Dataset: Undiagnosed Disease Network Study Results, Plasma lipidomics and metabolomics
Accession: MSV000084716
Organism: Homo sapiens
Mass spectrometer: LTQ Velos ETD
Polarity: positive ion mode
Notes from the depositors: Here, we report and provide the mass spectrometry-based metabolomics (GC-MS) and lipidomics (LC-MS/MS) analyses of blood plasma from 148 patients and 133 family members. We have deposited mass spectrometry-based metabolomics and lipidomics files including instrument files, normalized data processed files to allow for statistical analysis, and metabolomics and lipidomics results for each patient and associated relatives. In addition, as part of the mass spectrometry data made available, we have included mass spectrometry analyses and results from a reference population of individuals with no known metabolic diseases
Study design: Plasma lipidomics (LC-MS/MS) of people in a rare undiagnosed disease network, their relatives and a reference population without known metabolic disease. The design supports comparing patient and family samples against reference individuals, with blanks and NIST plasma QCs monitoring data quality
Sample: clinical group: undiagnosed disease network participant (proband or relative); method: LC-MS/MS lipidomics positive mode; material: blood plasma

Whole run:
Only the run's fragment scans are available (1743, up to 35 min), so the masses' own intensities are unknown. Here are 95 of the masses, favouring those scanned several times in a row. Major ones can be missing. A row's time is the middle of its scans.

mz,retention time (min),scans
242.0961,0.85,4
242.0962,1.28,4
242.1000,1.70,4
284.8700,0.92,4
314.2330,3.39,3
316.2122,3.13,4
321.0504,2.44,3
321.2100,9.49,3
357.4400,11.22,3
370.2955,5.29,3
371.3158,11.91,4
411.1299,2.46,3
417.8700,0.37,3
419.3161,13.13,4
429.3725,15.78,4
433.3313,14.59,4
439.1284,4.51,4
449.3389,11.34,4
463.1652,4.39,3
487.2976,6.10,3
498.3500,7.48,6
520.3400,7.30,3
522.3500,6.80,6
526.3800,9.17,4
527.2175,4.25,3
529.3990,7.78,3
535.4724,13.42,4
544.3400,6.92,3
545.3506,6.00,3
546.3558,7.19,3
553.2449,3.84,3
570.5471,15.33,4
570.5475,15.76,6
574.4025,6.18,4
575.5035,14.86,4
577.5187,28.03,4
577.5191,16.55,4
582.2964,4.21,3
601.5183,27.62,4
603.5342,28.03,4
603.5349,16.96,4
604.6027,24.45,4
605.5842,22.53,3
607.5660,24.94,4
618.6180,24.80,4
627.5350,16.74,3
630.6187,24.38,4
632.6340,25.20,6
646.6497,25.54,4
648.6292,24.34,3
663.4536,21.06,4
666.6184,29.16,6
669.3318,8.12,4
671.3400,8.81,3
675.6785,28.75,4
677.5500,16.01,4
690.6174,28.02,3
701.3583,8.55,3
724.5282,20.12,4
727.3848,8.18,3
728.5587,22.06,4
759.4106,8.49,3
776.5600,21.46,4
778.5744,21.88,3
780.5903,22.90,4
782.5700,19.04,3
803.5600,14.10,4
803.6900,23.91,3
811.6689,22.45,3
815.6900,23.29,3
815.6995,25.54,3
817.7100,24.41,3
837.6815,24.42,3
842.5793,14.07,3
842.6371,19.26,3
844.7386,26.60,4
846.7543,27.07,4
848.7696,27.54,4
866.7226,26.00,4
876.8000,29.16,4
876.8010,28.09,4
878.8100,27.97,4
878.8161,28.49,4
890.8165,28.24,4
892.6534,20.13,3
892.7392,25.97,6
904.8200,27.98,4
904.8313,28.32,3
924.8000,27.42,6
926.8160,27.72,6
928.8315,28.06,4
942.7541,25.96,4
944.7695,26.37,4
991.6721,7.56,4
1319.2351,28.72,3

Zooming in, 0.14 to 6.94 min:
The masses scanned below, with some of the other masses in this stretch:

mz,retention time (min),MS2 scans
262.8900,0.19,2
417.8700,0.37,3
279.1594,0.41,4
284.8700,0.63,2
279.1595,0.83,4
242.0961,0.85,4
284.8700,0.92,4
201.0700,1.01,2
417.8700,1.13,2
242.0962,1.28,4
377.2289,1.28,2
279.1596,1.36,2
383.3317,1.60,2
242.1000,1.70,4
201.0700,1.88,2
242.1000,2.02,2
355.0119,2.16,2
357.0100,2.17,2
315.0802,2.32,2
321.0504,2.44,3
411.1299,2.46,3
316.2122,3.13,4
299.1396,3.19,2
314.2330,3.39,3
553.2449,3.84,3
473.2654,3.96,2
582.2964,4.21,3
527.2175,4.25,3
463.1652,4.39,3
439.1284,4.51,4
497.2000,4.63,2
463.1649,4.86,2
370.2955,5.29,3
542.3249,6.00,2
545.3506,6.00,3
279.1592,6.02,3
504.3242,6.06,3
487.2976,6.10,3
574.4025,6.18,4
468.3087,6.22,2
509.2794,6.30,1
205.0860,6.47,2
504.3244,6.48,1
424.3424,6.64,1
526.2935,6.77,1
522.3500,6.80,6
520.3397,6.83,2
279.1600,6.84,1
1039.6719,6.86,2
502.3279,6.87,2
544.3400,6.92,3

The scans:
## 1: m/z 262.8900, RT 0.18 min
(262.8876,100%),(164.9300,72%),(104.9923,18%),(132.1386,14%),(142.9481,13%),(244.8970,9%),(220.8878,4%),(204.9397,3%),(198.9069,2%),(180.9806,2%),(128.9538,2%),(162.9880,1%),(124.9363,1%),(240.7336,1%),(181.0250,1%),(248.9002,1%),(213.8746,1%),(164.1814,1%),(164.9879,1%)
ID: Likely inorganic or metal-containing ion.

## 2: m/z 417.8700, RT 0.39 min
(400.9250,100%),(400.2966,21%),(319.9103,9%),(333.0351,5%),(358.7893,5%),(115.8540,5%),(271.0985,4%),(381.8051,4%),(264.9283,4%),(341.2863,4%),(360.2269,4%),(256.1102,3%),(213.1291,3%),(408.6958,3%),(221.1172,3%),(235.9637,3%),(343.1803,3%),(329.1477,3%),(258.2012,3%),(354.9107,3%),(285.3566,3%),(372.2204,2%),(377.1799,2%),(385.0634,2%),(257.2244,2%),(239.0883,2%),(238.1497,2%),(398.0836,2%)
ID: Likely inorganic or metal-containing ion. This scan alone may not settle the call.

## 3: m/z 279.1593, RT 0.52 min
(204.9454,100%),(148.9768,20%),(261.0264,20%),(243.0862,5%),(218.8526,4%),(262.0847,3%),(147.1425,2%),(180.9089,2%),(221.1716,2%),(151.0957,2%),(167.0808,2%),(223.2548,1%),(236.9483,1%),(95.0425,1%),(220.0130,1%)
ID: Ion formula probably C16H23O4+. This scan alone may not settle the call. Much of the strong signal is not assigned to this ion.

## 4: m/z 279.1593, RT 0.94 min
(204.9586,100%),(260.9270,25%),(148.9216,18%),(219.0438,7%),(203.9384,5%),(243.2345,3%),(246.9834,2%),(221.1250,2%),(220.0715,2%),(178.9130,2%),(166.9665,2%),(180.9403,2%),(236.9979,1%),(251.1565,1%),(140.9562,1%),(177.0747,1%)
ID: Ion formula probably C16H23O4+. This scan alone may not settle the call. Much of the strong signal is not assigned to this ion.

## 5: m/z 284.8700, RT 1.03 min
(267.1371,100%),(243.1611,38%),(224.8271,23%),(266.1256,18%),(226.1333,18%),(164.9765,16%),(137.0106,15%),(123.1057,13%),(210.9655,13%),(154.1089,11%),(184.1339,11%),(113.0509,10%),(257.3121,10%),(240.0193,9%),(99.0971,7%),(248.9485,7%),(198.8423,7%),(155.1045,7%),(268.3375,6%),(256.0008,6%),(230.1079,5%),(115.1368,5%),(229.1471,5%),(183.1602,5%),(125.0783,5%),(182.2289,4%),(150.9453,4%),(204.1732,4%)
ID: Likely inorganic or metal-containing ion. This scan alone may not settle the call.

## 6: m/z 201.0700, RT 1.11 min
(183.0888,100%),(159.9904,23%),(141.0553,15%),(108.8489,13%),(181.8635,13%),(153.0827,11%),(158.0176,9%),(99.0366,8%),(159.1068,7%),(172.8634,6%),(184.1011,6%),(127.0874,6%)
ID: Small ions: 127.0874 C6H11N2O+.

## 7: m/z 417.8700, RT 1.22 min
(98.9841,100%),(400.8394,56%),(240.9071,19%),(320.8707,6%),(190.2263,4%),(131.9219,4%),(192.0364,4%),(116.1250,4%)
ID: Likely inorganic or metal-containing ion.

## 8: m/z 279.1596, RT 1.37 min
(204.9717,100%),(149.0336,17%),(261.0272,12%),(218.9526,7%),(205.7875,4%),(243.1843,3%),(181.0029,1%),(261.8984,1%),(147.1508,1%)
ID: Ion formula probably C16H23O4+. This scan alone may not settle the call. Much of the strong signal is not assigned to this ion.

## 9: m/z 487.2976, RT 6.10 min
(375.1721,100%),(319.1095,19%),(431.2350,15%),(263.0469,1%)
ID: [M+H]+ of C29H43O4P; best candidate, uncertain: CC(C)(C)c1cc2c(c(C(C)(C)C)c1)OP(=O)(O)Oc1c(cc(C(C)(C)C)cc1C(C)(C)C)C2. Likely class: Organic phosphoric acids and derivatives.
Candidates for C29H43O4P [M+H]+, with the chance of each: CC(C)(C)c1cc2c(c(C(C)(C)C)c1)OP(=O)(O)Oc1c(cc(C(C)(C)C)cc1C(C)(C)C)C2, p=54% | CC(C)(C)c1ccc2c(C(C)(C)C)c1Cc1c(C(C)(C)C)ccc(c1C(C)(C)C)OP(=O)(O)O2, p=4% | COP1(=O)Oc2c(cc(C(C)(C)C)cc2C(C)(C)C)-c2cc(C(C)(C)C)cc(C(C)(C)C)c2O1, p=4% | CC(C)(C)c1cc2c(c(C(C)(C)C)c1)Cc1c(cc(C(C)(C)C)cc1C(C)(C)C)OP(=O)(O)O2, p=4% | not listed, p=34%
Peak formulas, by exact mass: 319.1095 = C17H20O4P+ | 375.1721 = C21H28O4P+ | 431.2350 = C25H36O4P+ (C4H8 lost)

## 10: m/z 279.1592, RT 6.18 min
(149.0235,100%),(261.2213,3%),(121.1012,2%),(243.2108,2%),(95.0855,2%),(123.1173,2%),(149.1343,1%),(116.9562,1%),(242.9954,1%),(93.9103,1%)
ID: Tentatively Dibutyl phthalate, CCCCOC(=O)c1ccccc1C(=O)OCCCC or a related isomer (C16H22O4, [M+H]+). Likely class: Benzene and substituted derivatives.
Peak formulas, by exact mass: 149.0235 = C8H5O3+

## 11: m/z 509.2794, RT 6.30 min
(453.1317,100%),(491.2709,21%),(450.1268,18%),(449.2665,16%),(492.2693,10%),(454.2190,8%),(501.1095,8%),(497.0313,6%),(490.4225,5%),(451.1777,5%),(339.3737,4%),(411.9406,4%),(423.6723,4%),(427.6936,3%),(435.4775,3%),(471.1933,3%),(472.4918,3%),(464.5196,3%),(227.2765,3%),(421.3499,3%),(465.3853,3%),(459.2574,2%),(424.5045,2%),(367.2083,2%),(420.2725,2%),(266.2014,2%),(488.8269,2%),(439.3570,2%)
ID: Ion formula probably C29H43NaO4P+. This ion alone may not settle the call.

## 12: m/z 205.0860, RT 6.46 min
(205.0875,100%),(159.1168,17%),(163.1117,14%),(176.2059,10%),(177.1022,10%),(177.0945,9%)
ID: Ion formula probably C12H13O3+. This scan alone may not settle the call.

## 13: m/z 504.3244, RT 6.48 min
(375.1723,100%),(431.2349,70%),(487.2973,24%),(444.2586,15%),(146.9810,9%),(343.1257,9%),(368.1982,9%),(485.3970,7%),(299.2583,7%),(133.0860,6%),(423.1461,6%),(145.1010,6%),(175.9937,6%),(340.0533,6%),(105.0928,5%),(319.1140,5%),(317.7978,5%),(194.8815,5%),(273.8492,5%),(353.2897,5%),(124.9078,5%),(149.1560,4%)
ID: Ion formula probably C29H47NO4P+.
Candidates for C29H43O4P [M+NH4]+, with the chance of each: CC(C)(C)c1cc2c(c(C(C)(C)C)c1)OP(=O)(O)Oc1c(cc(C(C)(C)C)cc1C(C)(C)C)C2, p=47% | not listed, p=53%
Peak formulas, by exact mass: 145.1010 = C11H13+ | 368.1982 = C19H31NO4P+ | 375.1723 = C21H28O4P+ | 431.2349 = C25H36O4P+ (C4H11N lost) | 487.2973 = C29H44O4P+ (NH3 lost)

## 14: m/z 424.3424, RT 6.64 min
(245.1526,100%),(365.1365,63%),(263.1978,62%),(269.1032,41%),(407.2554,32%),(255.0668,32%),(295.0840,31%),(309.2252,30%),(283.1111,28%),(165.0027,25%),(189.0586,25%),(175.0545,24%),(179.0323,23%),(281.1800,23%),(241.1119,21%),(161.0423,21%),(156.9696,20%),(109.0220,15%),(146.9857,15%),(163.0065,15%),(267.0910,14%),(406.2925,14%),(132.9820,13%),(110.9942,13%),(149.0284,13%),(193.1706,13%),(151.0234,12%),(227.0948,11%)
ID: Ion formula probably C25H46NO4+. This scan alone may not settle the call. Much of the strong signal is not assigned to this ion.

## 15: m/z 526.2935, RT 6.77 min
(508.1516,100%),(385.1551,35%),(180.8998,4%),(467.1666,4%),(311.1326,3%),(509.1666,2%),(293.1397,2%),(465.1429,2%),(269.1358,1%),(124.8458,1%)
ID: Ion formula probably C30H36N7O2+. This scan alone may not settle the call. Much of the strong signal is not assigned to this ion.

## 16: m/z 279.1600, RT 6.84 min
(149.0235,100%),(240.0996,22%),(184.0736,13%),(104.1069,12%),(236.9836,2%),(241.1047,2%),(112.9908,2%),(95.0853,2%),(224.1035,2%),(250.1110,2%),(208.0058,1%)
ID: C16H23O4+; most likely C16H22O4 as [M+H]+. No structure assigned. Likely class: Benzene and substituted derivatives.
Peak formulas, by exact mass: 149.0235 = C8H5O3+

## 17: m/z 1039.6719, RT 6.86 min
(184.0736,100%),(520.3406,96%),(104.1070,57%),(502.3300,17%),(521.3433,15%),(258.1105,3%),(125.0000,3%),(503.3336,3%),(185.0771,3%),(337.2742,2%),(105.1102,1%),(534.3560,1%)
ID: Ion formula probably C52H101N2O14P2+. Likely class: Glycerophospholipids.
Peak formulas, by exact mass: 104.1070 = C5H14NO+ | 184.0736 = C5H15NO4P+

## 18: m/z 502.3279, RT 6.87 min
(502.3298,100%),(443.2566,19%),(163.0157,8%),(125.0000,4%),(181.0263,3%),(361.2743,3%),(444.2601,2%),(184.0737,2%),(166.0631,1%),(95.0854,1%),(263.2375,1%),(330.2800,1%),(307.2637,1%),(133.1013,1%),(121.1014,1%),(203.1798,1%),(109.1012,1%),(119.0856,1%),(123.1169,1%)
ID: Ion formula probably C26H49NO6P+.
Peak formulas, by exact mass: 95.0854 = C7H11+ | 125.0000 = C2H6O4P+ | 163.0157 = C5H8O4P+ | 166.0631 = C5H13NO3P+ | 181.0263 = C5H10O5P+ | 184.0737 = C5H15NO4P+ | 263.2375 = C18H31O+ | 330.2800 = C22H36NO+ | 361.2743 = C23H37O3+ | 443.2566 = C23H40O6P+ (C3H9N lost) | 502.3298 = C26H49NO6P+ (precursor)

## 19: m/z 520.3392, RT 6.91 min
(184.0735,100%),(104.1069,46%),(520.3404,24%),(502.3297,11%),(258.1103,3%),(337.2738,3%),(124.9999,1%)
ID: Lipid: LPC 18:2 (C26H50NO7P, [M+H]+). The chain is known only by its carbons and double bonds.
Peak formulas, by exact mass: 104.1069 = C5H14NO+ | 184.0735 = C5H15NO4P+ | 502.3297 = C26H49NO6P+ (H2O lost) | 520.3404 = C26H51NO7P+ (precursor)

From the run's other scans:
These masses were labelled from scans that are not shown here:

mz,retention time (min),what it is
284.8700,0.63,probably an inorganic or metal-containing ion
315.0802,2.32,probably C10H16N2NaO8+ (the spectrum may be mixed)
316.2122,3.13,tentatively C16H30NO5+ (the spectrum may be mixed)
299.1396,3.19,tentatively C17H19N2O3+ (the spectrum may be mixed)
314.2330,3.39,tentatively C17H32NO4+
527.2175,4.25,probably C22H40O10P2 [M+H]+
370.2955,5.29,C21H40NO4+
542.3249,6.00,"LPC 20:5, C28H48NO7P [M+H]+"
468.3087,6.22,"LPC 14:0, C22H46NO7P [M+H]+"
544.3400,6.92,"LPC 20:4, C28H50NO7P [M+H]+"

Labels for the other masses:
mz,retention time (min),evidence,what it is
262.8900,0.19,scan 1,probably an inorganic or metal-containing ion
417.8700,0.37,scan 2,probably an inorganic or metal-containing ion
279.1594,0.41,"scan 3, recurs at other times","tentatively C16H23O4+ (the spectrum may be mixed) (perhaps background, or a peak's tail)"
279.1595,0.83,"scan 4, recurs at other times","tentatively C16H23O4+ (the spectrum may be mixed) (perhaps background, or a peak's tail)"
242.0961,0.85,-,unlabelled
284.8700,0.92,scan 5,probably an inorganic or metal-containing ion
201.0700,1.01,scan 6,unlabelled
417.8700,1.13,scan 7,probably an inorganic or metal-containing ion
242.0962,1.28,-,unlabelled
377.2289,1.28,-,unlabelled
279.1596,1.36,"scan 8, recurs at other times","tentatively C16H23O4+ (the spectrum may be mixed) (perhaps background, or a peak's tail)"
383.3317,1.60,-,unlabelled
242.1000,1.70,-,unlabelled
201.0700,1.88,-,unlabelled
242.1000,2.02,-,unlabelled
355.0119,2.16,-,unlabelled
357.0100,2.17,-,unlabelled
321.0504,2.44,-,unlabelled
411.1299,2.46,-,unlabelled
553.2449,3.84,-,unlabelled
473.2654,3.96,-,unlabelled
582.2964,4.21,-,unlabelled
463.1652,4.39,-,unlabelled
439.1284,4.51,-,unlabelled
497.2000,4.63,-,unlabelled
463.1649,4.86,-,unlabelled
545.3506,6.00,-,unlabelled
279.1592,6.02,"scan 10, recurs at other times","tentatively Dibutyl phthalate or an isomer, C16H22O4 [M+H]+, usually a lab contaminant (perhaps background, or a peak's tail)"
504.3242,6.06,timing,"probably [M+NH4]+ of the molecule that gives 487.2976 (C29H43O4P), usually a lab contaminant"
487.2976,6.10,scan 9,"tentatively CC(C)(C)c1cc2c(c(C(C)(C)C)c1)OP(=O)(O)Oc1c(cc(C(C)(C)C)cc1C(C)(C)C)C2, C29H43O4P [M+H]+, usually a lab contaminant"
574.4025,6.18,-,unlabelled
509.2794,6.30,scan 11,tentatively C29H43NaO4P+
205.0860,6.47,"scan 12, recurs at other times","tentatively C12H13O3+ (perhaps background, or a peak's tail)"
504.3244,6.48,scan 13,tentatively C29H47NO4P+
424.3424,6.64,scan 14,tentatively C25H46NO4+ (the spectrum may be mixed)
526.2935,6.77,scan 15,tentatively C30H36N7O2+ (the spectrum may be mixed)
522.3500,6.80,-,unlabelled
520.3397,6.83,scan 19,"LPC 18:2, C26H50NO7P [M+H]+"
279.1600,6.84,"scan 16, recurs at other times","probably C16H22O4 [M+H]+ (perhaps background, or a peak's tail)"
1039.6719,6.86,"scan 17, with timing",probably [2M+H]+ of the molecule that gives 520.3397 (LPC 18:2)
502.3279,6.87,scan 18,tentatively C26H49NO6P+

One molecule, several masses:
- At 6.10 min, 2 masses probably come from one molecule, tentatively CC(C)(C)c1cc2c(c(C(C)(C)C)c1)OP(=O)(O)Oc1c(cc(C(C)(C)C)cc1C(C)(C)C)C2 (C29H43O4P), usually a lab contaminant: 487.2976 [M+H]+ and 504.3242 [M+NH4]+.
- At 6.83 min, 2 masses probably come from one molecule, LPC 18:2 (C26H50NO7P): 520.3397 [M+H]+ and 1039.6719 [2M+H]+.